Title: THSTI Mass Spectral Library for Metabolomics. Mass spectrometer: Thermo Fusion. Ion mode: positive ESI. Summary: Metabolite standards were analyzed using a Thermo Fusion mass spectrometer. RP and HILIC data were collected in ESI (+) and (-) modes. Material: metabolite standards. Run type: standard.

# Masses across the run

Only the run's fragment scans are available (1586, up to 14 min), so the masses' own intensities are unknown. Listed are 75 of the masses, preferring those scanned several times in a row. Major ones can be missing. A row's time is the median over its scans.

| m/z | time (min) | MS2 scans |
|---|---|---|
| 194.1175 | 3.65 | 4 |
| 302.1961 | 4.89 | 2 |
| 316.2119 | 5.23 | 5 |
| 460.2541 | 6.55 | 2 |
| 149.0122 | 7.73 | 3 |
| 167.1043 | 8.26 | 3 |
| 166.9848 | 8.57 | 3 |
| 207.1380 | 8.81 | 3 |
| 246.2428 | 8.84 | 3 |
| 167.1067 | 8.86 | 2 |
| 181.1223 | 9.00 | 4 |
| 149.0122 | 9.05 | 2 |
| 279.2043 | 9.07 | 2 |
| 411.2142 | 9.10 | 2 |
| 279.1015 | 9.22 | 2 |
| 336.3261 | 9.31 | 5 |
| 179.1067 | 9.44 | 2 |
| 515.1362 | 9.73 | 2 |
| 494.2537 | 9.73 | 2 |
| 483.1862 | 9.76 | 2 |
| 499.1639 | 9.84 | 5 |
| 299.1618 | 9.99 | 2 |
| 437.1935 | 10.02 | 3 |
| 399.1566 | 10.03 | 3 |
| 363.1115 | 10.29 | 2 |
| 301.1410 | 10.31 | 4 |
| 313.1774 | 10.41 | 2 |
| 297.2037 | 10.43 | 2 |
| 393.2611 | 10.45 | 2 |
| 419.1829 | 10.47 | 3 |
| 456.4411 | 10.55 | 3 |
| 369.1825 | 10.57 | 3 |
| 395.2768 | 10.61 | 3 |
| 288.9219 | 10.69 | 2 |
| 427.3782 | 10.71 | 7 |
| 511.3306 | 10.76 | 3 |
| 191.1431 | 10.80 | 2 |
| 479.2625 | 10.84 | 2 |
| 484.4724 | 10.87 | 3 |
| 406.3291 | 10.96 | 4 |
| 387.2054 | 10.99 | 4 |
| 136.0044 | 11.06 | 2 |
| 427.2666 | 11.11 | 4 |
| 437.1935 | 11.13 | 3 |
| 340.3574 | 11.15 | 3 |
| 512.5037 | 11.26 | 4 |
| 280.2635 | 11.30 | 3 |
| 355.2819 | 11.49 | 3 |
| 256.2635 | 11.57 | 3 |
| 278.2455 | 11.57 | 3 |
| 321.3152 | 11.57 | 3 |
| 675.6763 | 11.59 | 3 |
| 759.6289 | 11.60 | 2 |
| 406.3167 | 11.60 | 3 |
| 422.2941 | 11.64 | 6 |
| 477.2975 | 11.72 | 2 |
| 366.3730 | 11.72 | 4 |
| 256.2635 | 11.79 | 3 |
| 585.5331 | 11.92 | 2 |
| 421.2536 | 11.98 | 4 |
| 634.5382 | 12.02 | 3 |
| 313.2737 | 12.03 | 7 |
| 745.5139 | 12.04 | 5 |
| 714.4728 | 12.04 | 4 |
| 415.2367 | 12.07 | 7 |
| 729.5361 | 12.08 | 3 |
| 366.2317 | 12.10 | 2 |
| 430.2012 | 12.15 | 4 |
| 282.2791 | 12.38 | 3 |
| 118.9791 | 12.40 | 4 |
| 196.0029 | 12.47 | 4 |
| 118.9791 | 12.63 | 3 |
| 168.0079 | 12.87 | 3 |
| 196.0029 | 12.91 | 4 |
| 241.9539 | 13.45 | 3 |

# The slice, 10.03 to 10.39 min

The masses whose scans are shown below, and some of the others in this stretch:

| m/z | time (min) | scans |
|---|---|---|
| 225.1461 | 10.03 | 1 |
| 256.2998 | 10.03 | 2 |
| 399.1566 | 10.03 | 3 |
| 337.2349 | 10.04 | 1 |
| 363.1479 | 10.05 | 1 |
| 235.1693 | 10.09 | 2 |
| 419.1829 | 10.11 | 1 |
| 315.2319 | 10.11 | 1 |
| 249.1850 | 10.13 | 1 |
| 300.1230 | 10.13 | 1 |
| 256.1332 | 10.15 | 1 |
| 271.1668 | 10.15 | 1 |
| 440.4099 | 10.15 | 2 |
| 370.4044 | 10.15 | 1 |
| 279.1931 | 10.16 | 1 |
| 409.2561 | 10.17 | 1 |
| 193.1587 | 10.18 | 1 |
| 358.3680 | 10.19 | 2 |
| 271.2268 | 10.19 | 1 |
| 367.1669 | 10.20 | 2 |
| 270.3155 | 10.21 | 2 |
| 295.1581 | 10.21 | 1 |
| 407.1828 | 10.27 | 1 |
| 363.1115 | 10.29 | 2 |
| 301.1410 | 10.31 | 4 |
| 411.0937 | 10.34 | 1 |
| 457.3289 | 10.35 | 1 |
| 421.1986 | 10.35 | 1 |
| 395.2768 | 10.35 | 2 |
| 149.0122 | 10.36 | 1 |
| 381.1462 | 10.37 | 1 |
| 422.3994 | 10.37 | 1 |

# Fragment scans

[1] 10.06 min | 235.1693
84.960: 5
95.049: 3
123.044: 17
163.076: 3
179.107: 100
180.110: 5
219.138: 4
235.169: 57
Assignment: [M+H]+ of C15H22O2: 3,5-Ditert-butyl-4-hydroxybenzaldehyde, CC(C)(C)c1cc(C=O)cc(C(C)(C)C)c1O.
Peak formulas, by exact mass:
235.169 = C15H23O2+ (precursor)
179.107 = C11H15O2+ (piece *c1cc(C=O)cc(C(C)(C)C)c1O)
123.044 = C7H7O2+
Possible structures for C15H22O2 [M+H]+ (probability):
3,5-Ditert-butyl-4-hydroxybenzaldehyde, CC(C)(C)c1cc(C=O)cc(C(C)(C)C)c1O: 91%
3,5-Di-tert-butylsalicylaldehyde, CC(C)(C)c1cc(C=O)c(O)c(C(C)(C)C)c1: 5%
other: 4%

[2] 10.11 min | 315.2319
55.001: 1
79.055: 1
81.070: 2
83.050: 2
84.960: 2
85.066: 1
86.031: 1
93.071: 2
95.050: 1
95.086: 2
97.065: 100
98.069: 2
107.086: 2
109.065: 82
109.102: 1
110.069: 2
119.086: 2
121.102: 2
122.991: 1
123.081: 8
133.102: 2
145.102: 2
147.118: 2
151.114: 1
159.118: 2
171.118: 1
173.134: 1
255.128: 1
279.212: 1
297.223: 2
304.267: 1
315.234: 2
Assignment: Likely progesterone, CC(=O)C1CCC2C3CCC4=CC(=O)CCC4(C)C3CCC12C (C21H30O2, [M+H]+). Class: Steroids and steroid derivatives.
Peak formulas, by exact mass:
315.234 = C21H31O2+ (precursor)
123.081 = C8H11O+
109.065 = C7H9O+
97.065 = C6H9O+
Possible structures for C21H30O2 [M+H]+ (probability):
progesterone, CC(=O)C1CCC2C3CCC4=CC(=O)CCC4(C)C3CCC12C: 87%
other: 13%

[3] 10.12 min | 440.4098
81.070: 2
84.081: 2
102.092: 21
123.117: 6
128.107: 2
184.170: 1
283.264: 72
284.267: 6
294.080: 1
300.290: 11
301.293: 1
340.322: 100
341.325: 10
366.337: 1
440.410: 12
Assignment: Likely formula C27H53NO3 ([M+H]+, ion C27H54NO3+). Class: Fatty Acyls.
Peak formulas, by exact mass:
440.410 = C27H54NO3+ (precursor)
340.322 = C21H42NO2+
300.290 = C18H38NO2+
283.264 = C18H35O2+
123.117 = C9H15+
102.092 = C5H12NO+
Possible structures for C27H53NO3 [M+H]+ (probability):
CCCCCCCCCCCCCCCC(=O)OCCN1C(C)(C)CC(O)CC1(C)C (in silico): 20%
other: 80%

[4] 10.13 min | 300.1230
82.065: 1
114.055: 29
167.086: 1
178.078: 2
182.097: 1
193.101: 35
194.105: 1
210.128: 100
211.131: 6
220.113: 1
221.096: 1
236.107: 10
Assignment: Likely formula C17H17NO4 ([M+H]+, ion C17H18NO4+). Class: Naphthalenes.
Peak formulas, by exact mass:
236.107 = C16H14NO+ loss of CH2O2 + H2O
210.128 = C15H16N+ loss of C2H2O4
193.101 = C15H13+
114.055 = C5H8NO2+

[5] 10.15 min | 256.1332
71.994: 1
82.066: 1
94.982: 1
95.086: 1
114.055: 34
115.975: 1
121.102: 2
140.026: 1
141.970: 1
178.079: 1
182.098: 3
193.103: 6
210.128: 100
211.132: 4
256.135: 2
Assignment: Likely formula C16H17NO2 ([M+H]+, ion C16H18NO2+).
Peak formulas, by exact mass:
256.135 = C16H18NO2+ (precursor)
210.128 = C15H16N+ loss of CH2O2
114.055 = C5H8NO2+
Possible structures for C16H17NO2 [M+H]+ (probability):
2-(naphthalen-1-ylmethyl)pyrrolidine-2-carboxylic acid, O=C(O)C1(Cc2cccc3ccccc23)CCCN1: 29%
2-(naphthalen-2-ylmethyl)pyrrolidine-2-carboxylic acid, O=C(O)C1(Cc2ccc3ccccc3c2)CCCN1: 22%
2-amino-2-benzyl-3-phenylpropanoic acid, NC(Cc1ccccc1)(Cc1ccccc1)C(=O)O: 4%
other: 45%

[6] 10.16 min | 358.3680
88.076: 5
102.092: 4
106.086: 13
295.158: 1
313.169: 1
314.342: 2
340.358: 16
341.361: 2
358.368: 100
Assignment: Composition C22H48NO2+; not identified further.
Peak formulas, by exact mass:
358.368 = C22H48NO2+ (precursor)
340.358 = C22H46NO+ loss of H2O
314.342 = C20H44NO+ loss of C2H4O

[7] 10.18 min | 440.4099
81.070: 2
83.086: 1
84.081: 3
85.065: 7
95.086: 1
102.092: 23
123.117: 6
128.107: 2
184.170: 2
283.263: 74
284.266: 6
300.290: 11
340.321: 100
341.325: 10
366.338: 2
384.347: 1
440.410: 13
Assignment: Likely formula C27H53NO3 ([M+H]+, ion C27H54NO3+). Class: Fatty Acyls.
Peak formulas, by exact mass:
440.410 = C27H54NO3+ (precursor)
340.321 = C21H42NO2+
300.290 = C18H38NO2+
283.263 = C18H35O2+
123.117 = C9H15+
102.092 = C5H12NO+
85.065 = C5H9O+
Possible structures for C27H53NO3 [M+H]+ (probability):
CCCCCCCCCCCCCCCC(=O)OCCN1C(C)(C)CC(O)CC1(C)C (in silico): 20%
other: 80%

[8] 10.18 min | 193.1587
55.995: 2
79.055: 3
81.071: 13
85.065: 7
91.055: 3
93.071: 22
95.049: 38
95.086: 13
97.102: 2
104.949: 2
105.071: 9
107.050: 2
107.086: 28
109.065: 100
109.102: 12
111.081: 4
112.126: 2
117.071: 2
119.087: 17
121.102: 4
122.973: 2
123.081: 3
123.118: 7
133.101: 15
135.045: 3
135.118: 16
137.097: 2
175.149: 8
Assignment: Composition C13H21O+; not identified further.
Peak formulas, by exact mass:
175.149 = C13H19+ loss of H2O
135.118 = C10H15+ loss of C3H6O
133.101 = C10H13+ loss of C3H8O
123.118 = C9H15+ loss of C4H6O
121.102 = C9H13+ loss of C4H8O
119.087 = C9H11+ loss of C4H10O
109.102 = C8H13+ loss of C5H8O
109.065 = C7H9O+ loss of C6H12
107.086 = C8H11+ loss of C5H10O
105.071 = C8H9+ loss of C5H12O
95.086 = C7H11+ loss of C6H10O
95.049 = C6H7O+ loss of C7H14
93.071 = C7H9+
85.065 = C5H9O+
81.071 = C6H9+
Possible structures for C13H20O [M+H]+ (probability):
Ionone, CC(=O)C=CC1C(C)=CCCC1(C)C: 39%
pseudoionone, CC(=O)C=CC=C(C)CCC=C(C)C: 10%
7-methyl-4-propan-2-yl-1,3,3a,4,5,7a-hexahydroinden-2-one, CC1=CCC(C(C)C)C2CC(=O)CC12: 4%
other: 47%

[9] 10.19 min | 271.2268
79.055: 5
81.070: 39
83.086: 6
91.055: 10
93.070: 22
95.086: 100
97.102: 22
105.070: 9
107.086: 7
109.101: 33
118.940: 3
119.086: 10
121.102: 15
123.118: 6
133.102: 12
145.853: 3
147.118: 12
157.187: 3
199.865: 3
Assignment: Composition C16H31O3+; not identified further.
Peak formulas, by exact mass:
147.118 = C11H15+
133.102 = C10H13+
123.118 = C9H15+
121.102 = C9H13+
119.086 = C9H11+
109.101 = C8H13+
107.086 = C8H11+
105.070 = C8H9+
97.102 = C7H13+
95.086 = C7H11+
93.070 = C7H9+
91.055 = C7H7+
83.086 = C6H11+
81.070 = C6H9+
79.055 = C6H7+

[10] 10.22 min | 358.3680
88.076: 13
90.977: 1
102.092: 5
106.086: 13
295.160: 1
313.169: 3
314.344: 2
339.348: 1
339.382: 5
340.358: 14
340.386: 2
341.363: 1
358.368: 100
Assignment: Composition C22H48NO2+; not identified further.
Peak formulas, by exact mass:
358.368 = C22H48NO2+ (precursor)
340.358 = C22H46NO+ loss of H2O

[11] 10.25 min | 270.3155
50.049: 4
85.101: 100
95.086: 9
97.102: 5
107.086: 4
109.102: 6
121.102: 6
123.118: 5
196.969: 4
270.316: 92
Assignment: Composition C18H40N+; not identified further.
Peak formulas, by exact mass:
270.316 = C18H40N+ (precursor)
97.102 = C7H13+
85.101 = C6H13+

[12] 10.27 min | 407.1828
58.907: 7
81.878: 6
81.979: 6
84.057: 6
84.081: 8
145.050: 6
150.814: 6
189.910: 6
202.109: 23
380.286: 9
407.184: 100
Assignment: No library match. Formula: undetermined. Fragments with one fitting formula: 145.050 C6H9O4+, 84.081 C5H10N+. Commonly read as 84.081 (lysine or pipecolate immonium), though other structures fit.

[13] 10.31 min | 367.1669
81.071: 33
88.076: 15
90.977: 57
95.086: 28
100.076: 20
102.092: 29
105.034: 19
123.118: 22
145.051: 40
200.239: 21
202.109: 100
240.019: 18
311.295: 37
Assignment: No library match. Formula: undetermined. Fragments with one fitting formula: 100.076 C5H10NO+, 95.086 C7H11+, 88.076 C4H10NO+, 81.071 C6H9+.

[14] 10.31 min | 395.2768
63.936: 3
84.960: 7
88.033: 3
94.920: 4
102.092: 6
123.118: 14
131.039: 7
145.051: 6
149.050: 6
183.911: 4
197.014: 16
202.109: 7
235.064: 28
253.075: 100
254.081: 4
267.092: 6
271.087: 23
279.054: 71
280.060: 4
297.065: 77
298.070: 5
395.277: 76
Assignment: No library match. Formula: undetermined. Fragments with one fitting formula: 145.051 C7H5N4+, 102.092 C5H12NO+.

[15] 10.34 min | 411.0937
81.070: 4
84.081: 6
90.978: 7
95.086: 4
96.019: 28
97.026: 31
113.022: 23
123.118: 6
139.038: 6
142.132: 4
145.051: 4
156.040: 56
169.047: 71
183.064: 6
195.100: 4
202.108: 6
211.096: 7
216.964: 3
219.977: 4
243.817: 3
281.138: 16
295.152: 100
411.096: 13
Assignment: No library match. Formula: undetermined. Fragments with one fitting formula: 123.118 C9H15+, 96.019 C3H2N3O+, 84.081 C5H10N+.

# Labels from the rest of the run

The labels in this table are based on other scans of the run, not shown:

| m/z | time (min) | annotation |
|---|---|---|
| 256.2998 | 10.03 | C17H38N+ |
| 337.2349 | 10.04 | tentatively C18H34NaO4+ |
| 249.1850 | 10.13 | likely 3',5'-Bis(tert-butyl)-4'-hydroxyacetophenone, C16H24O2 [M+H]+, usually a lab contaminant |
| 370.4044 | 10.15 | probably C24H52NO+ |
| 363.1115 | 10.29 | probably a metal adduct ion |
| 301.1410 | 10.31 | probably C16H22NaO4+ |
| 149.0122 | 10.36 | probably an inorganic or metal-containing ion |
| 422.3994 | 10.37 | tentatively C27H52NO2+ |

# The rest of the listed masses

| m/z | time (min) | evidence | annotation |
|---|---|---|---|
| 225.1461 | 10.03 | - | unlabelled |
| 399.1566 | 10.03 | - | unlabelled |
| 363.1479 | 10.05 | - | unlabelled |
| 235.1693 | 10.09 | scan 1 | 3,5-Ditert-butyl-4-hydroxybenzaldehyde, C15H22O2 [M+H]+, usually a lab contaminant |
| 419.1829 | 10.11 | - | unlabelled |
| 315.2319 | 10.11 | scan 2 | likely progesterone, C21H30O2 [M+H]+ |
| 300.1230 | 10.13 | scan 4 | probably C17H17NO4 [M+H]+ |
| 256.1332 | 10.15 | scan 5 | probably C16H17NO2 [M+H]+ |
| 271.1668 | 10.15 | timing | probably [M+Na]+ of the molecule that gives 249.1850 (likely 3',5'-Bis(tert-butyl)-4'-hydroxyacetophenone), usually a lab contaminant |
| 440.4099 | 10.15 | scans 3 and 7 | probably C27H53NO3 [M+H]+ |
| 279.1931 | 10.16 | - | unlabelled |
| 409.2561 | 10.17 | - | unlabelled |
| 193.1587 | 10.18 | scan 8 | C13H21O+ |
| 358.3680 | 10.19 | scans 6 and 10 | C22H48NO2+ |
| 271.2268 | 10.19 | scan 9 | C16H31O3+ |
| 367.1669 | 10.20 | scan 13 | unlabelled |
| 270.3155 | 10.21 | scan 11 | C18H40N+ |
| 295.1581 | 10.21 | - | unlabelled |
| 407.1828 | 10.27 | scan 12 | unlabelled |
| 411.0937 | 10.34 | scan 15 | unlabelled |
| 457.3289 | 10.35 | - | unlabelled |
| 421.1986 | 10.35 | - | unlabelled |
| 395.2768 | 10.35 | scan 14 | unlabelled |
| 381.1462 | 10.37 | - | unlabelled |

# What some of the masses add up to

- At 10.13 min, 2 masses probably come from one molecule, likely 3',5'-Bis(tert-butyl)-4'-hydroxyacetophenone (C16H24O2), usually a lab contaminant: 249.1850 [M+H]+ and 271.1668 [M+Na]+.